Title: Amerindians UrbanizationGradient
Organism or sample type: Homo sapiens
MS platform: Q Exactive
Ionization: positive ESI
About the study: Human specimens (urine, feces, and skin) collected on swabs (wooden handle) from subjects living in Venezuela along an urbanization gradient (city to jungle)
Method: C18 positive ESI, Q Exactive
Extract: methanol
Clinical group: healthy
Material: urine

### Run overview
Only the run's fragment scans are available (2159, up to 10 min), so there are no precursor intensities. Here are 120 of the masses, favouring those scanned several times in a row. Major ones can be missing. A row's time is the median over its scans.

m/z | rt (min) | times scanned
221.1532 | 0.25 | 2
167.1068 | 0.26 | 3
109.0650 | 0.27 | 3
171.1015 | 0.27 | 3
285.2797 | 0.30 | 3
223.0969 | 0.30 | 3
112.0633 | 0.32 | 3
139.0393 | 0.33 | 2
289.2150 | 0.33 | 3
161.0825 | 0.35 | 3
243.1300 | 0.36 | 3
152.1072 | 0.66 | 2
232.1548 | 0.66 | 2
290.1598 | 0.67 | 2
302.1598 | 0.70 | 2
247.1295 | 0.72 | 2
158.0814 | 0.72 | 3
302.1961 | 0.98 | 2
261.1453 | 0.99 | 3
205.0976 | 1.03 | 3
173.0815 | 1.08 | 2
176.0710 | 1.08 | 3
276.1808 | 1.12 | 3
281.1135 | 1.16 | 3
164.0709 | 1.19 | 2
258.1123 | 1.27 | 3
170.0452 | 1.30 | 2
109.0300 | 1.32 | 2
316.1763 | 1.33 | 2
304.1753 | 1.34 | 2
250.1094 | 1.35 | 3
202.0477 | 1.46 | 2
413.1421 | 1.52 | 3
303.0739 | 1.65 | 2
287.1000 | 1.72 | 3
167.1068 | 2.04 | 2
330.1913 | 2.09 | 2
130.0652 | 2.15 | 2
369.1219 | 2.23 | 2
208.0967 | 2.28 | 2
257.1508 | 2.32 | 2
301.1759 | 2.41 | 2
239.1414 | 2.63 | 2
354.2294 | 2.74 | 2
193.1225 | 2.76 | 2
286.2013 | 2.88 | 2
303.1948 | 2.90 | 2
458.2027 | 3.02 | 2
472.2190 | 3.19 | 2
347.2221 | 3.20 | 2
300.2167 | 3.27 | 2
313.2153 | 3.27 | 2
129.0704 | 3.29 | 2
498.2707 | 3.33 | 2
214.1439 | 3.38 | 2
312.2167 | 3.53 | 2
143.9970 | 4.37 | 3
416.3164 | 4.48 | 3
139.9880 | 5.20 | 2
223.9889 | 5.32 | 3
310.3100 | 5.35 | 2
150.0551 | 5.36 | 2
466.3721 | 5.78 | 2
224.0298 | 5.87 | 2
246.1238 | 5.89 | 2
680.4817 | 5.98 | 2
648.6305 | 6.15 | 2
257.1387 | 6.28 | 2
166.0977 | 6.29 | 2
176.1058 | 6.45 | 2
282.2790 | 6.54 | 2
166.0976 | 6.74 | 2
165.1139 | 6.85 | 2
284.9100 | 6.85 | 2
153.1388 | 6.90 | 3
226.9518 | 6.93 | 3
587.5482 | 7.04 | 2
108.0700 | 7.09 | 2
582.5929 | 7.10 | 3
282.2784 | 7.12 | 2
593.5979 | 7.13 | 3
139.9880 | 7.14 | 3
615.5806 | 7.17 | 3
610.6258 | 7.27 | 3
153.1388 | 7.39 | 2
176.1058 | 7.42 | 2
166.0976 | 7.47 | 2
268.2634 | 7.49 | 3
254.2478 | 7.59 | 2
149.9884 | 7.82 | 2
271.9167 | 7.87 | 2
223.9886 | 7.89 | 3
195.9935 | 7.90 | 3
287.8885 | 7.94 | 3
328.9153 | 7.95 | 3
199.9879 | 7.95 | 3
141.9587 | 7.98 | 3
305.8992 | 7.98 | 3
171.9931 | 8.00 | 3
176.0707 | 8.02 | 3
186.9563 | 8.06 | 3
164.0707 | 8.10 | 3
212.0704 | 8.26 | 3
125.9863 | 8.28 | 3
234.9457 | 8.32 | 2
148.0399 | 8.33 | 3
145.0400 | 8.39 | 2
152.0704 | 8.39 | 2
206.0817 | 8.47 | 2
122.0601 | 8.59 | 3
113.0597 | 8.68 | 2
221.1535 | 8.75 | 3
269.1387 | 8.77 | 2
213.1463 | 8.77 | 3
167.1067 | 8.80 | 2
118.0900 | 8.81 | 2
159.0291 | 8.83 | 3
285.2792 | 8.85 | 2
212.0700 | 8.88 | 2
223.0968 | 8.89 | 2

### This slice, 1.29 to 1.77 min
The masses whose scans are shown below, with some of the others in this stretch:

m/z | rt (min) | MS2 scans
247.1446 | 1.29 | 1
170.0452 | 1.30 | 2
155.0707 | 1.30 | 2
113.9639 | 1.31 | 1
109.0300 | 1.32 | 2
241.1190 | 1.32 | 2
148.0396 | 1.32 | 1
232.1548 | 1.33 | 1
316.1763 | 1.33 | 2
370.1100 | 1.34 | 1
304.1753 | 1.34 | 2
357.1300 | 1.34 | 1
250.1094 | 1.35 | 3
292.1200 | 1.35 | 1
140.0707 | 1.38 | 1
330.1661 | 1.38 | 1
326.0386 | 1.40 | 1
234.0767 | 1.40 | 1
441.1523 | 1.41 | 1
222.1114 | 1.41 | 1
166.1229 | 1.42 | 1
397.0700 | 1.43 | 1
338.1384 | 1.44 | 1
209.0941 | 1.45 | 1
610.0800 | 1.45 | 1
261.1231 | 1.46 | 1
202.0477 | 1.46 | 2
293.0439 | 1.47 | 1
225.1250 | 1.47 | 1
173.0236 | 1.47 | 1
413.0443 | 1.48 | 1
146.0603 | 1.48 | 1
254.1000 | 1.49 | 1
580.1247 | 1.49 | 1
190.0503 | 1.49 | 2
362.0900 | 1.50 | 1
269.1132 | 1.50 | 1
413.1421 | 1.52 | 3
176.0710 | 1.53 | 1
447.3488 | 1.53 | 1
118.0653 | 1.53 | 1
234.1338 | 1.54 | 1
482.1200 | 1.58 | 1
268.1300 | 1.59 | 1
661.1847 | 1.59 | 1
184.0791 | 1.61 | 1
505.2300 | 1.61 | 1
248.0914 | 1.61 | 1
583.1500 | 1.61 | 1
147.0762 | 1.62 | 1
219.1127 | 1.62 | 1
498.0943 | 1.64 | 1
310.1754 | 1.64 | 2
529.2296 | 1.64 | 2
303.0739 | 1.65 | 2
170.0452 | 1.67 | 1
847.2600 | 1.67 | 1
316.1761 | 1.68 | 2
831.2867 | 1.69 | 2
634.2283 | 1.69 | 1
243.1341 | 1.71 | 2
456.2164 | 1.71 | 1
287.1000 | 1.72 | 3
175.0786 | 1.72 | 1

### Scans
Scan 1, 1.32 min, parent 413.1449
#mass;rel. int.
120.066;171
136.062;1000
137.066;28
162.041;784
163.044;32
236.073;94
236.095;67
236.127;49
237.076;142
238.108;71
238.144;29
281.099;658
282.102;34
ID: Likely N6-Threonylcarbamoyladenosine, CC(O)C(NC(=O)Nc1ncnc2c1ncn2C1OC(CO)C(O)C1O)C(=O)O (C15H20N6O8, [M+H]+). Class: Purine nucleosides.
Peak assignments:
  281.099 = C10H13N6O4+ from *n1cnc2c(NC(=O)NC(C(=O)O)C(C)O)ncnc21
  236.095 = C13H10N5+
  162.041 = C6H4N5O+
  136.062 = C5H6N5+ protonated adenine
  120.066 = C4H10NO3+ from *NC(C(=O)O)C(C)O
Chance of each structure for C15H20N6O8 [M+H]+:
  N6-Threonylcarbamoyladenosine, CC(O)C(NC(=O)Nc1ncnc2c1ncn2C1OC(CO)C(O)C1O)C(=O)O: 0.74
  not listed: 0.26

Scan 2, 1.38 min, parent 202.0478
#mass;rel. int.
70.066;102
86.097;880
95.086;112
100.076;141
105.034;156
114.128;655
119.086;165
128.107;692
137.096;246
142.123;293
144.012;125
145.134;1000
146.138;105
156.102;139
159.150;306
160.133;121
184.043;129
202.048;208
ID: Ion formula probably C9H9NNaO3+. Another ion of the same compound would help confirm this. Much of the strong signal is not assigned to this ion.

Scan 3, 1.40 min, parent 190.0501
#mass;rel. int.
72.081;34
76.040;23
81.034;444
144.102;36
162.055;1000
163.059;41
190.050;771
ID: C10H8NO3+; most likely C10H7NO3 as [M+H]+. No structure assigned. This scan alone may not settle the call.
Peak assignments:
  190.050 = precursor
  162.055 = C9H8NO2+ (CO lost)
  81.034 = C5H5O+
Chance of each structure for C10H7NO3 [M+H]+:
  Kynurenic acid, O=C(O)c1cc(=O)c2ccccc2[nH]1: 0.37
  (8-hydroxyquinolin-2-yl) formate, O=COc1ccc2cccc(O)c2n1: 0.05
  not listed: 0.58

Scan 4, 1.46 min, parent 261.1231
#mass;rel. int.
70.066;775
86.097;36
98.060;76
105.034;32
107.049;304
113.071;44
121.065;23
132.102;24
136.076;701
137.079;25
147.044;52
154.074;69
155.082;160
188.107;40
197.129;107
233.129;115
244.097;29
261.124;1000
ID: Neutral formula C14H16N2O3 ([M+H]+); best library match cyclo(tyrosyl-prolyl), SMILES Oc1ccc(CC2N=C(O)C3CCCN3C2=O)cc1. Class: Carboxylic acids and derivatives.
Peak assignments:
  261.124 = precursor
  233.129 = C13H17N2O2+ (CO lost)
  188.107 = C12H14NO+ (C2H3NO2 lost)
  155.082 = C7H11N2O2+ from *C1N=C(O)C2CCCN2C1=O
  147.044 = C9H7O2+
  136.076 = C8H10NO+ tyrosine immonium
  113.071 = C5H9N2O+
  107.049 = C7H7O+ hydroxybenzyl
  98.060 = C5H8NO+
  70.066 = C4H8N+ pyrrolinium (proline/pyrrolidine immonium)

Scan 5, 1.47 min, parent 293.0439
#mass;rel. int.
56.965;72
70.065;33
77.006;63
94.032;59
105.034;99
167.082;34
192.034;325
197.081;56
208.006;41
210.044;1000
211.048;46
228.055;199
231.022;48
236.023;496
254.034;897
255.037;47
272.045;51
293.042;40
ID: Reads as calcium adduct ion (CaC11H13N2O5+).

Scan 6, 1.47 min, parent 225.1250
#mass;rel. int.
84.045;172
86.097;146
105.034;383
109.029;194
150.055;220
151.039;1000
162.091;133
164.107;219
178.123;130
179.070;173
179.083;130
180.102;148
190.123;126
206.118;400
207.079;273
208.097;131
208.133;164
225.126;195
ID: C11H17N2O3+; most likely C11H16N2O3 as [M+H]+. No structure assigned. This scan alone may not settle the call.
Peak assignments:
  225.126 = precursor
  208.097 = C11H14NO3+ (NH3 lost)
  180.102 = C10H14NO2+ (CH3NO lost)
  179.083 = C9H11N2O2+ (C2H6O lost)
  179.070 = C10H11O3+ (CH6N2 lost)
  164.107 = C10H14NO+ (CH3NO2 lost)
  162.091 = C10H12NO+ (CH5NO2 lost)
  151.039 = C8H7O3+ (C3H10N2 lost)
  150.055 = C8H8NO2+ (C3H9NO lost)
  109.029 = C6H5O2+
  105.034 = C7H5O+
  86.097 = C5H12N+
  84.045 = C4H6NO+

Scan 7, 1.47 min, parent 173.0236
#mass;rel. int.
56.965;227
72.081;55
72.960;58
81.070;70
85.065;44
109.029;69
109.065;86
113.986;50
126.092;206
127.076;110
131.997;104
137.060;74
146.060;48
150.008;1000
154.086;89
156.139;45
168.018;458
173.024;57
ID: Ion formula probably C10H5O3+. Another ion of the same compound would help confirm this. Much of the strong signal is not assigned to this ion.

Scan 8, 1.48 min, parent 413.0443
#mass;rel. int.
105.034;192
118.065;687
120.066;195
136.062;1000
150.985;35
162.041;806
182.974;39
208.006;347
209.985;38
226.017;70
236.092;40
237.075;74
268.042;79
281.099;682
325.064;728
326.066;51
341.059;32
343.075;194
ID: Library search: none. No formula scored well. Small ions: 120.066 C4H10NO3+, 118.065 C8H8N+.

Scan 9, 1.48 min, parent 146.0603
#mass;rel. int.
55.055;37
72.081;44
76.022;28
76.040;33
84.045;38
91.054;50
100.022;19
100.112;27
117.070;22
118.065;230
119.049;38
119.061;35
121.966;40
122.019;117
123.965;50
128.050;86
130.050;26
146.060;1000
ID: Ion formula C9H8NO+; adduct and structure open.

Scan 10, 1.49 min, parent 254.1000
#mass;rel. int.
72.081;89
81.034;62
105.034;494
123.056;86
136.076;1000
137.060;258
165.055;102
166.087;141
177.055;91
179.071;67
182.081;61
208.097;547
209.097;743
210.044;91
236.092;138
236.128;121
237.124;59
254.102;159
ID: Ion formula C10H17NNaO5+; adduct and structure open. Another ion of the same compound would help confirm this.
Peak assignments:
  254.102 = precursor
  182.081 = C9H12NO3+
  179.071 = C10H11O3+
  177.055 = C10H9O3+
  166.087 = C9H12NO2+
  165.055 = C9H9O3+
  137.060 = C8H9O2+
  136.076 = C8H10NO+
  105.034 = C7H5O+
  81.034 = C5H5O+
  72.081 = C4H10N+

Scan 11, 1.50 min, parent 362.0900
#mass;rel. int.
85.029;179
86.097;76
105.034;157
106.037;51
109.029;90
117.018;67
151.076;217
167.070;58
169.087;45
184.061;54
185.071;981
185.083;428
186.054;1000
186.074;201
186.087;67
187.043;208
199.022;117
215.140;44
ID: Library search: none. Ranked ion formulas (unconfirmed): C16H17N3O5P+, score 0.71. The first would be C16H16N3O5P as [M+H]+. If C16H17N3O5P+: fragment formulas: 186.054 C11H8NO2+, 185.071 C11H9N2O+, 151.076 C9H11O2+, 109.029 C6H5O2+, 105.034 C7H5O+, 85.029 C4H5O2+.

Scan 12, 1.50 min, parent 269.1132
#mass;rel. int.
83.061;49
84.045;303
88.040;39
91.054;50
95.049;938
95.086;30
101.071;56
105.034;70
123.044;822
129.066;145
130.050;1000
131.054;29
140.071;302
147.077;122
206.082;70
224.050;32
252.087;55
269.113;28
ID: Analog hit: a known compound | CC=CC=CC(=O)NC(CCC(N)=O)C(=O)O | [M+H]+ | delta +27.9949 | +CO. Formula C12H16N2O5, [M+H]+. The link is tentative.
Peak assignments:
  269.113 = precursor
  252.087 = C12H14NO5+ (NH3 lost)
  147.077 = C5H11N2O3+
  140.071 = C7H10NO2+
  130.050 = C5H8NO3+
  129.066 = C5H9N2O2+
  123.044 = C7H7O2+
  101.071 = C4H9N2O+
  95.086 = C7H11+
  95.049 = C6H7O+
  91.054 = C7H7+
  84.045 = C4H6NO+
  83.061 = C4H7N2+

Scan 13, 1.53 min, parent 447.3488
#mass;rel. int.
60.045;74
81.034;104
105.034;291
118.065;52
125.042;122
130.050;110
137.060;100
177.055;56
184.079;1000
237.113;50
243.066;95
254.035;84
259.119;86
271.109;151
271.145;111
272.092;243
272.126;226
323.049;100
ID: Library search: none. No formula scored well. Small ions: 130.050 C5H8NO3+, 118.065 C8H8N+, 81.034 C5H5O+, 60.045 C2H6NO+.

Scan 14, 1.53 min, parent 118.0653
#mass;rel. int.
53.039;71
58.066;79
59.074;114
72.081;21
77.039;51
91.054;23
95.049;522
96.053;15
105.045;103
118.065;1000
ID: Ion formula probably C8H8N+.

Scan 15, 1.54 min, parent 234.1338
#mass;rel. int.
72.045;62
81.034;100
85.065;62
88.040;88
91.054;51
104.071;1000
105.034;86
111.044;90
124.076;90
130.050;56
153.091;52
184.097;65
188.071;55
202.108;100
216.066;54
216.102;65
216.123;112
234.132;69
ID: Tentatively Methyl pantothenate, COC(=O)CCNC(=O)C(O)C(C)(C)CO (C10H19NO5, [M+H]+). Class: Carboxylic acids and derivatives.
Peak assignments:
  234.132 = precursor
  216.123 = C10H18NO4+ (H2O lost)
  202.108 = C9H16NO4+ (CH4O lost)
  184.097 = C9H14NO3+
  153.091 = C9H13O2+
  130.050 = C5H8NO3+
  124.076 = C7H10NO+
  111.044 = C6H7O2+
  105.034 = C7H5O+
  104.071 = C4H10NO2+
  91.054 = C7H7+
  88.040 = C3H6NO2+
  85.065 = C5H9O+
  81.034 = C5H5O+
  72.045 = C3H6NO+
Chance of each structure for C10H19NO5 [M+H]+:
  Methyl pantothenate, COC(=O)CCNC(=O)C(O)C(C)(C)CO: 0.61
  not listed: 0.39

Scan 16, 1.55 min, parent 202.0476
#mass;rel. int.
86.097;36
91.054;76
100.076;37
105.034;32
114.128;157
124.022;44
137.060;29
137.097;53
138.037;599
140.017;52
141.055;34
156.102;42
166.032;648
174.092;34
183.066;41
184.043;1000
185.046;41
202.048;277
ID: Ion formula C9H9NNaO3+; adduct and structure open. Another ion of the same compound would help confirm this. Much of the strong signal is not assigned to this ion.

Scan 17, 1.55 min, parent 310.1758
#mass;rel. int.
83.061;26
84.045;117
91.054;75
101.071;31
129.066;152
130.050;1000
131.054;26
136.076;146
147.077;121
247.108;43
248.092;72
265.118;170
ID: Ion formula probably C15H24N3O4+. Class: Carboxylic acids and derivatives.
Peak assignments:
  265.118 = C13H17N2O4+ (C2H7N lost)
  247.108 = C13H15N2O3+
  147.077 = C5H11N2O3+
  136.076 = C8H10NO+
  130.050 = C5H8NO3+
  129.066 = C5H9N2O2+
  91.054 = C7H7+
  84.045 = C4H6NO+

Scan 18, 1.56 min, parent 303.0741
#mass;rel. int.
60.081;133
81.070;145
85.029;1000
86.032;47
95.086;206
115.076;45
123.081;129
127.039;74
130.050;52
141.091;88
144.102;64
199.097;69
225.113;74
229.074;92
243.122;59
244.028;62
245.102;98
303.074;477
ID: Likely Phenylacetylglutamine, NC(=O)CCC(NC(=O)Cc1ccccc1)C(=O)O (C13H16N2O4, [M+K]+). Class: Carboxylic acids and derivatives. Another ion of the same compound would help confirm this.
Peak assignments:
  303.074 = precursor
  229.074 = C11H14KN2O+ (C2H2O3 lost)
  199.097 = C10H15O4+
  144.102 = C7H14NO2+
  141.091 = C8H13O2+
  130.050 = C5H8NO3+ from *C(CCC(N)=O)C(=O)O
  127.039 = C6H7O3+
  123.081 = C8H11O+
  115.076 = C6H11O2+
  95.086 = C7H11+
  85.029 = C4H5O2+
  81.070 = C6H9+
  60.081 = C3H10N+

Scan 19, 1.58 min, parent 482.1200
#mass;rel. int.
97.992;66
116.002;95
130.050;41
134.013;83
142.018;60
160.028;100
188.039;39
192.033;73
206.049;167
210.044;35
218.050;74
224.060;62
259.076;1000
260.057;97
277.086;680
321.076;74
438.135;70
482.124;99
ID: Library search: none. Ranked ion formulas (unconfirmed): C21H25NO10P+, score 0.16.

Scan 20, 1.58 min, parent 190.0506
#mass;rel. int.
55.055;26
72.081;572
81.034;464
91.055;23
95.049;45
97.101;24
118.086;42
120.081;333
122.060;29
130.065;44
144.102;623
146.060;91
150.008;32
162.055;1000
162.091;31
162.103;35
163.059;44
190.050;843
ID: C10H8NO3+; most likely C10H7NO3 as [M+H]+. No structure assigned.

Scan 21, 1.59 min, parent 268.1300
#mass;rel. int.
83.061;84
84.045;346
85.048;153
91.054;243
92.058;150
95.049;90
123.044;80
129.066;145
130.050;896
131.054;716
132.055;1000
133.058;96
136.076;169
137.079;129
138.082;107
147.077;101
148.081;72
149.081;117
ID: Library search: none. No formula scored well. Small ions: 147.077 C5H11N2O3+, 130.050 C5H8NO3+, 129.066 C5H9N2O2+, 91.054 C7H7+, 84.045 C4H6NO+, 83.061 C4H7N2+. Commonly read as 91.054 (benzyl or tropylium), 84.045 (glutamate or glutamine fragment), though other structures fit.

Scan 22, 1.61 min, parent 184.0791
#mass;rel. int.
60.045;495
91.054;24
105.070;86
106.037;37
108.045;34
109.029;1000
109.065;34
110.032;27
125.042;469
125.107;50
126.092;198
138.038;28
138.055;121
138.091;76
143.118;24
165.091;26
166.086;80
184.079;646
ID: Ion formula probably C9H14NOS+.
Peak assignments:
  184.079 = precursor
  138.091 = C8H12NO+ (CH2S lost)
  126.092 = C7H12NO+ (C2H2S lost)
  125.042 = C7H9S+ (C2H5NO lost)
  105.070 = C8H9+ (CH5NOS lost)
  60.045 = C2H6NO+

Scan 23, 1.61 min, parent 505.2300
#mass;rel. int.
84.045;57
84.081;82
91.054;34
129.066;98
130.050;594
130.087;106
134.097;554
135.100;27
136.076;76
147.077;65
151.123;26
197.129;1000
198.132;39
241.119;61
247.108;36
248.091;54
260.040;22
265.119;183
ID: Ion formula probably C24H33N4O8+. This scan alone may not settle the call.
Peak assignments:
  265.119 = C13H17N2O4+
  248.091 = C13H14NO4+
  241.119 = C11H17N2O4+
  197.129 = C10H17N2O2+
  147.077 = C5H11N2O3+
  136.076 = C8H10NO+
  134.097 = C9H12N+
  130.087 = C6H12NO2+
  130.050 = C5H8NO3+
  129.066 = C5H9N2O2+
  84.081 = C5H10N+
  84.045 = C4H6NO+

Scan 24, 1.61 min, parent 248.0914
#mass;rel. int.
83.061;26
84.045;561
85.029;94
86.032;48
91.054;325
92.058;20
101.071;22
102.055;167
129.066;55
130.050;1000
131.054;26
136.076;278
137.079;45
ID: [M+H-H2O]+ of C13H15NO5; a weak lead is N-Phenylacetylglutamic acid, O=C(O)CCC(NC(=O)Cc1ccccc1)C(=O)O or something close to it. Class: Carboxylic acids and derivatives.
Peak assignments:
  136.076 = C8H10NO+
  130.050 = C5H8NO3+
  102.055 = C4H8NO2+
  91.054 = C7H7+
  85.029 = C4H5O2+
  84.045 = C4H6NO+
Chance of each structure for C13H15NO5 [M+H-H2O]+:
  N-Phenylacetylglutamic acid, O=C(O)CCC(NC(=O)Cc1ccccc1)C(=O)O: 0.45
  not listed: 0.55

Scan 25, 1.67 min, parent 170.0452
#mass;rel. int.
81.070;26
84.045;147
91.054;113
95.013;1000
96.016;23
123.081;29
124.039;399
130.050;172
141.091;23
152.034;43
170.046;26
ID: Likely N-(2-furoyl)glycine, O=C(O)CNC(=O)c1ccco1 or a close isomer (C7H7NO4, [M+H]+).
Peak assignments:
  170.046 = precursor
  152.034 = C7H6NO3+ (H2O lost)
  124.039 = C6H6NO2+ (CH2O2 lost)
  95.013 = C5H3O2+ (C2H5NO2 lost)
  84.045 = C4H6NO+ (C3H2O3 lost)
Chance of each structure for C7H7NO4 [M+H]+:
  N-(2-furoyl)glycine, O=C(O)CNC(=O)c1ccco1: 0.40
  not listed: 0.60

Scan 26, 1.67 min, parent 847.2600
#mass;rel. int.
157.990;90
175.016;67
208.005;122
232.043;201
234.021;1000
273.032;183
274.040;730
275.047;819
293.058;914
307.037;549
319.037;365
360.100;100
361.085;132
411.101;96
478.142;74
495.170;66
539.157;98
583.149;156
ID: Tentatively N6-Threonylcarbamoyladenosine, CC(O)C(NC(=O)Nc1ncnc2c1ncn2C1OC(CO)C(O)C1O)C(=O)O (C15H20N6O8, [2M+Na]+). Class: Purine nucleosides. Another ion of the same compound would help confirm this.

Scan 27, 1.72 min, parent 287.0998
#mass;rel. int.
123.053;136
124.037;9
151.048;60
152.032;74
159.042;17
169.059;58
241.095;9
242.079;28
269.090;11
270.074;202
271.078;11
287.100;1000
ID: Elutes with scan 18, and together they fit one molecule, C13H16N2O4, as [M+K]+ there and [M+Na]+ here. Level 2: Phenylacetylglutamine | C13H16N2O4 | [M+Na]+ | NC(=O)CCC(NC(=O)Cc1ccccc1)C(=O)O. (Organic acids and derivatives > Carboxylic acids and derivatives).
Peak assignments:
  287.100 = precursor
  270.074 = C13H13NNaO4+ (NH3 lost)
  169.059 = C5H10N2NaO3+
  152.032 = C5H7NNaO3+
  151.048 = C5H8N2NaO2+
  123.053 = C4H8N2NaO+

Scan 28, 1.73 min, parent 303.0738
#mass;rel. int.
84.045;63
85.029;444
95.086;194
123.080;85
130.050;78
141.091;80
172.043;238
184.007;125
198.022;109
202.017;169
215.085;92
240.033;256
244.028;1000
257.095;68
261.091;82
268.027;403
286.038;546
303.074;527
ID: Ion formula probably C13H16KN2O4+. Another ion of the same compound would help confirm this. Much of the strong signal is not assigned to this ion.

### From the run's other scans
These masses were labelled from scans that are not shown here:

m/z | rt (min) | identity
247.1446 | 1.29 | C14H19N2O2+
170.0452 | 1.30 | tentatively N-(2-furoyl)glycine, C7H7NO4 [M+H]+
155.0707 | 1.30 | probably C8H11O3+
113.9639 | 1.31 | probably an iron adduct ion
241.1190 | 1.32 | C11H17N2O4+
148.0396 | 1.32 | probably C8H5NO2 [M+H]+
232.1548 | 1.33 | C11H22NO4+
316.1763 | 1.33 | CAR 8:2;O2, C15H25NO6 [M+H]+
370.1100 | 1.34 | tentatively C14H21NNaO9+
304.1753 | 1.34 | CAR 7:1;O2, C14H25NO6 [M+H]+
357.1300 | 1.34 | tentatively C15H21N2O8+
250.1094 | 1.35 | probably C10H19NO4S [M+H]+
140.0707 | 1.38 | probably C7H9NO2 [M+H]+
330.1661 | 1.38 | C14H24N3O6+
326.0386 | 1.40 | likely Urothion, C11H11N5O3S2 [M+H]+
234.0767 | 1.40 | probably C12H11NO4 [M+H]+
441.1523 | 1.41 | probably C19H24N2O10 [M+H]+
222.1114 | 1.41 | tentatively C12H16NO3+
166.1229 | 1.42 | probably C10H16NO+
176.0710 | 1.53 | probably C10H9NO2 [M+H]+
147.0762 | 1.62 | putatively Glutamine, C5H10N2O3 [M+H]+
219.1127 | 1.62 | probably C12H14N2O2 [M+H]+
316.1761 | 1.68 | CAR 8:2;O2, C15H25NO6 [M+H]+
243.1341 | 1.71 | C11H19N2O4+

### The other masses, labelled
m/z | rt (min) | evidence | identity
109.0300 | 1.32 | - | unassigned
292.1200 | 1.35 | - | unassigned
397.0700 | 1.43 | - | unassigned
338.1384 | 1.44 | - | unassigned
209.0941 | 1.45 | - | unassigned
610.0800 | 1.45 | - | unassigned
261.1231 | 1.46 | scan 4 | putatively cyclo(tyrosyl-prolyl), C14H16N2O3 [M+H]+
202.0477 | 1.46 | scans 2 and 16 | tentatively C9H9NNaO3+ (the spectrum may be mixed)
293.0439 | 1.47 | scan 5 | probably a calcium adduct ion
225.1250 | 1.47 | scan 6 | probably C11H16N2O3 [M+H]+
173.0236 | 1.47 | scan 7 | tentatively C10H5O3+ (the spectrum may be mixed)
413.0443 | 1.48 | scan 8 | unassigned
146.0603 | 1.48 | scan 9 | probably C9H8NO+
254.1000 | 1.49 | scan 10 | probably C10H17NNaO5+
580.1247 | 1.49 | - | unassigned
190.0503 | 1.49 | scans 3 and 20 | probably C10H7NO3 [M+H]+
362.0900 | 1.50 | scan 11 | unassigned
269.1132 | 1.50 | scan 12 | probably C12H16N2O5 [M+H]+
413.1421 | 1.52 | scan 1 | likely N6-Threonylcarbamoyladenosine, C15H20N6O8 [M+H]+
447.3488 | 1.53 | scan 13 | unassigned
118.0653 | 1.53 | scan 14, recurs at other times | tentatively C8H8N+ (perhaps background, or a peak's tail)
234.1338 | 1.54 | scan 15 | tentatively Methyl pantothenate, C10H19NO5 [M+H]+
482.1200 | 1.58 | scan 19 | unassigned
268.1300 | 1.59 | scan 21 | unassigned
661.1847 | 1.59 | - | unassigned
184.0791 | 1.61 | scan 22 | tentatively C9H14NOS+
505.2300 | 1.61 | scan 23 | tentatively C24H33N4O8+
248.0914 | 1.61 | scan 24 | tentatively N-Phenylacetylglutamic acid or an isomer, C13H15NO5 [M+H-H2O]+
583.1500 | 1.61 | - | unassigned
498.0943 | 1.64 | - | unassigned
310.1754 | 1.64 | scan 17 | tentatively C15H24N3O4+
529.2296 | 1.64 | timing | probably [2M+H]+ of the molecule that gives 287.1000 (putatively Phenylacetylglutamine)
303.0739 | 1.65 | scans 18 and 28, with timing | probably [M+K]+ of the molecule that gives 287.1000 (putatively Phenylacetylglutamine)
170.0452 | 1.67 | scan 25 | likely N-(2-furoyl)glycine or an isomer, C7H7NO4 [M+H]+
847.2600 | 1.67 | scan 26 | tentatively N6-Threonylcarbamoyladenosine, C15H20N6O8 [2M+Na]+
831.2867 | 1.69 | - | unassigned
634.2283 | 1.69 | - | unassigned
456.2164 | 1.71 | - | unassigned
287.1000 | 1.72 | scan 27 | putatively Phenylacetylglutamine, C13H16N2O4 [M+Na]+
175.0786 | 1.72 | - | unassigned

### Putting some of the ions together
- At 1.72 min, 3 masses probably come from one molecule, putatively Phenylacetylglutamine (C13H16N2O4): 287.1000 [M+Na]+, 303.0739 [M+K]+ and 529.2296 [2M+H]+.